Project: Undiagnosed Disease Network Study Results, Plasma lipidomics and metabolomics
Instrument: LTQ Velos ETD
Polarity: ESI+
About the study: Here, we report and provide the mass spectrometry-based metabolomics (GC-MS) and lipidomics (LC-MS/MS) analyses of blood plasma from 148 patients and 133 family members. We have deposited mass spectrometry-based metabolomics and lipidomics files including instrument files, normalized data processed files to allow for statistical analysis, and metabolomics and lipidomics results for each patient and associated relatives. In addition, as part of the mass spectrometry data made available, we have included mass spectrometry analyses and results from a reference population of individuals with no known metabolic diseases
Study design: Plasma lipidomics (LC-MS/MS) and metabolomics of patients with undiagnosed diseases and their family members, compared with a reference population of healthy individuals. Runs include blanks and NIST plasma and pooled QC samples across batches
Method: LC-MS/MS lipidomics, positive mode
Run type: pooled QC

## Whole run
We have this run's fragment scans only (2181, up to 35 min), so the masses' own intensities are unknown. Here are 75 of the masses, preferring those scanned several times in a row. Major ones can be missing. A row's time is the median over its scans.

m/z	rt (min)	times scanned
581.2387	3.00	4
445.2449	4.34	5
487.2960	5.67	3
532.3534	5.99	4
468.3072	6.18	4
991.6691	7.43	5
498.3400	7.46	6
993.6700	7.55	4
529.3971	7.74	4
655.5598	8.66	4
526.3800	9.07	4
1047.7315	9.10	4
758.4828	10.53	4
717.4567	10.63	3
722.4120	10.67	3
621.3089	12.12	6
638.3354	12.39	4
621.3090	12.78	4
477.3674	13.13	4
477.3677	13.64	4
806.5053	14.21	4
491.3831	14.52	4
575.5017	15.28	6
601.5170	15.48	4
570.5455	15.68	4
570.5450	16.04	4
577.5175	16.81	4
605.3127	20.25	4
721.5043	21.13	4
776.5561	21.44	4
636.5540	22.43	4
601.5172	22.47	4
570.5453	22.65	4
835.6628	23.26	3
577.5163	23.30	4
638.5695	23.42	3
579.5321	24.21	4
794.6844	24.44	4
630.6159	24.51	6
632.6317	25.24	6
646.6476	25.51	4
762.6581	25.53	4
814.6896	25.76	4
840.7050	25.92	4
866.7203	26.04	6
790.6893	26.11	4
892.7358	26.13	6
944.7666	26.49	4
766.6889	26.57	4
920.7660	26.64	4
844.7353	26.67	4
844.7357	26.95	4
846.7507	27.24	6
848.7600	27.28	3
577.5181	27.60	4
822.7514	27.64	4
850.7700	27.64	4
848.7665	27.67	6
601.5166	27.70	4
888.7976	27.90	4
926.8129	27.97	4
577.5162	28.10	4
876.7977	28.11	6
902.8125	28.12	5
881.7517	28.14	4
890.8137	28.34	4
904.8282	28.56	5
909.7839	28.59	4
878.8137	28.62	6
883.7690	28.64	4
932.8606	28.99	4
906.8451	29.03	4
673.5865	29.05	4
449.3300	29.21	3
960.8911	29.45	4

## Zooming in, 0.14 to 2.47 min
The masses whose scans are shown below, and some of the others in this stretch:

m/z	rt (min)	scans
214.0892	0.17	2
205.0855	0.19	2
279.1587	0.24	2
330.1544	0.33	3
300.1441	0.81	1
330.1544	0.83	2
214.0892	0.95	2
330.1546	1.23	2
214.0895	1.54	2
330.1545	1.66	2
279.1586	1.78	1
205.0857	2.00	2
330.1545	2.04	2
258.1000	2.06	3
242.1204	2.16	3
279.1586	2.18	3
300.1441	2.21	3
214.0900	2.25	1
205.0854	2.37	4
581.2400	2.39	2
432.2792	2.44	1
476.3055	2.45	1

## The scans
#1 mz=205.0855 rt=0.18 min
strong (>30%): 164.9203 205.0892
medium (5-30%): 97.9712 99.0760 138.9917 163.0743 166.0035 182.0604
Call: Likely inorganic or metal-containing ion. This scan alone may not settle the call. Confidence 0.78.

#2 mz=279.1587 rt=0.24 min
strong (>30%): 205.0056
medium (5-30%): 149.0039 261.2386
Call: Ion formula probably C16H23O4+. This scan alone may not settle the call. Some main peaks are unassigned, so the spectrum may be mixed.

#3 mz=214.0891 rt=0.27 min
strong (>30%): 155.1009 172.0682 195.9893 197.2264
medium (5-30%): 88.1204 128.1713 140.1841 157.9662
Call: Ion formula probably C10H16NO2S+. This scan alone may not settle the call. Some main peaks are unassigned, so the spectrum may be mixed.

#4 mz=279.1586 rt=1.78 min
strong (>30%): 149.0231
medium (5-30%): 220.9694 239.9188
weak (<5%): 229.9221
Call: Likely formula C16H22O4 ([M+H]+, ion C16H23O4+). Confidence 0.91. Class: Benzene and substituted derivatives.
Assigned peaks:
  m/z 149.0231 C8H5O3+

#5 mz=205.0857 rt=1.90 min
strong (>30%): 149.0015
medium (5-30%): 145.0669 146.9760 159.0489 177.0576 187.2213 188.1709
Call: Ion formula probably C12H13O3+. This scan alone may not settle the call. Some main peaks are unassigned, so the spectrum may be mixed.

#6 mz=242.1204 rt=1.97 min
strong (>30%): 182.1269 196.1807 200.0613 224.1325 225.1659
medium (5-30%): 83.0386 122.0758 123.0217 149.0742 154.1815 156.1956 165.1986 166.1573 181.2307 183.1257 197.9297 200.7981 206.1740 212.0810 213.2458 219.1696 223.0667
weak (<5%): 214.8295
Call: Ion formula probably C12H20NO2S+. This scan alone may not settle the call. Some main peaks are unassigned, so the spectrum may be mixed.

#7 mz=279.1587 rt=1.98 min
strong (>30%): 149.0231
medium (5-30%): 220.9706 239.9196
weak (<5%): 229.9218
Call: Likely formula C16H22O4 ([M+H]+, ion C16H23O4+). Confidence 0.72. Class: Benzene and substituted derivatives. This scan alone may not settle the call.
Chance of each structure for C16H22O4 [M+H]+:
  0.25 Dibutyl phthalate, CCCCOC(=O)c1ccccc1C(=O)OCCCC
  0.06 Diisobutyl phthalate, CC(C)COC(=O)c1ccccc1C(=O)OCC(C)C
  0.05 Octyl hydrogen phthalate, CCCCCCCCOC(=O)c1ccccc1C(=O)O
  0.64 none of these
Assigned peaks:
  m/z 149.0231 C8H5O3+

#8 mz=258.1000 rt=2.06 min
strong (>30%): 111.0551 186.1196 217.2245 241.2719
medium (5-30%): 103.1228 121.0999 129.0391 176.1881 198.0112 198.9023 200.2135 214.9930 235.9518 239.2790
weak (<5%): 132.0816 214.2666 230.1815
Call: Small ions: 111.0551 C5H7N2O+, 103.1228 C5H15N2+.

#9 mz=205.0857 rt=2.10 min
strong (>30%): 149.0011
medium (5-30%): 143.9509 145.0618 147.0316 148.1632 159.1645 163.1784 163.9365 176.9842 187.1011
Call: Ion formula probably C12H13O3+. This scan alone may not settle the call. Some main peaks are unassigned, so the spectrum may be mixed.

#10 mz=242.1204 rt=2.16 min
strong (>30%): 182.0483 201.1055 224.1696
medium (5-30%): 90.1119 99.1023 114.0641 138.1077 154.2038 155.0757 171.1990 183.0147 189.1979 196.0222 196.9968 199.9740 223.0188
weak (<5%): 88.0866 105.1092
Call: Ion formula probably C12H20NO2S+. This scan alone may not settle the call. Some main peaks are unassigned, so the spectrum may be mixed.

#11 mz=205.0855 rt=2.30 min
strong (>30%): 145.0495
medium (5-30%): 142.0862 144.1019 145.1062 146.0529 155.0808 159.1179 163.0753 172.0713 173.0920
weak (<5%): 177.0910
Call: Neutral losses: C2H2O to 163.0753. Small ions: 144.1019 C7H14NO2+, 142.0862 C7H12NO2+.

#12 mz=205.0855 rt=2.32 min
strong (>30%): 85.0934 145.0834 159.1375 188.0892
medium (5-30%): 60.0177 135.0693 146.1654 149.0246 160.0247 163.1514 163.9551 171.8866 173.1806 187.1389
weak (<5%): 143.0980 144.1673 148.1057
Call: Ion formula probably C12H13O3+. This scan alone may not settle the call. Some main peaks are unassigned, so the spectrum may be mixed.

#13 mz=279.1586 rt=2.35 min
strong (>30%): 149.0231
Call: Likely formula C16H22O4 ([M+H]+, ion C16H23O4+). Confidence 0.77. Class: Benzene and substituted derivatives.
Chance of each structure for C16H22O4 [M+H]+:
  0.27 Dibutyl phthalate, CCCCOC(=O)c1ccccc1C(=O)OCCCC
  0.05 Octyl hydrogen phthalate, CCCCCCCCOC(=O)c1ccccc1C(=O)O
  0.05 Diisobutyl phthalate, CC(C)COC(=O)c1ccccc1C(=O)OCC(C)C
  0.63 none of these
Assigned peaks:
  m/z 149.0231 C8H5O3+

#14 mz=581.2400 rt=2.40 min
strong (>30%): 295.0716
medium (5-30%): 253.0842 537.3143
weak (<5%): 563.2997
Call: Ion formula probably C33H33N4O6+. Confidence 0.73. Class: Tetrapyrroles and derivatives. This scan alone may not settle the call.
Assigned peaks:
  m/z 295.0716 C16H11N2O4+
  m/z 253.0842 C14H11N3O2+•

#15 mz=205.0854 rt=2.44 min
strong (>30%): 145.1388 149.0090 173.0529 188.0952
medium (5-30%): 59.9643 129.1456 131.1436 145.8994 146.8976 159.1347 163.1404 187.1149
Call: Ion formula probably C12H13O3+. May be an in-source fragment. Some main peaks are unassigned, so the spectrum may be mixed.

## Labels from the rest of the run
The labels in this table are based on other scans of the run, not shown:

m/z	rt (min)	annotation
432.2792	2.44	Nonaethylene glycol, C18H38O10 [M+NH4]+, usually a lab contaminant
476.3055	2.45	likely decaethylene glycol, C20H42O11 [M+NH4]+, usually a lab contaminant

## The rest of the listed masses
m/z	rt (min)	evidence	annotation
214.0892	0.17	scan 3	tentatively C10H16NO2S+ (the spectrum may be mixed)
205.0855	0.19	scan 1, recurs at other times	probably an inorganic or metal-containing ion (perhaps background, or a peak's tail)
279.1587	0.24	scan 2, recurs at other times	tentatively C16H23O4+ (the spectrum may be mixed) (perhaps background, or a peak's tail)
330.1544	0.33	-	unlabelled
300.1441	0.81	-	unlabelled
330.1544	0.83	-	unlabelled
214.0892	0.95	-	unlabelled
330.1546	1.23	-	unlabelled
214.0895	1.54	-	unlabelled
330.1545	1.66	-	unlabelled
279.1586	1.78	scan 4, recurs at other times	probably C16H22O4 [M+H]+ (perhaps background, or a peak's tail)
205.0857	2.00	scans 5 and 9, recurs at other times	tentatively C12H13O3+ (the spectrum may be mixed) (perhaps background, or a peak's tail)
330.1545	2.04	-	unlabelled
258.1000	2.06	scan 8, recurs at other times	unlabelled (perhaps background, or a peak's tail)
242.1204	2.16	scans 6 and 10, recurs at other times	tentatively C12H20NO2S+ (the spectrum may be mixed) (perhaps background, or a peak's tail)
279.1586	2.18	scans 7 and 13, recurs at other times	probably C16H22O4 [M+H]+ (perhaps background, or a peak's tail)
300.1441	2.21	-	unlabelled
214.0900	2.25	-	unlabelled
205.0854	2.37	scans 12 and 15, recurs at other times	tentatively C12H13O3+ (the spectrum may be mixed) (perhaps background, or a peak's tail)
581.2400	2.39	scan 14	tentatively C33H33N4O6+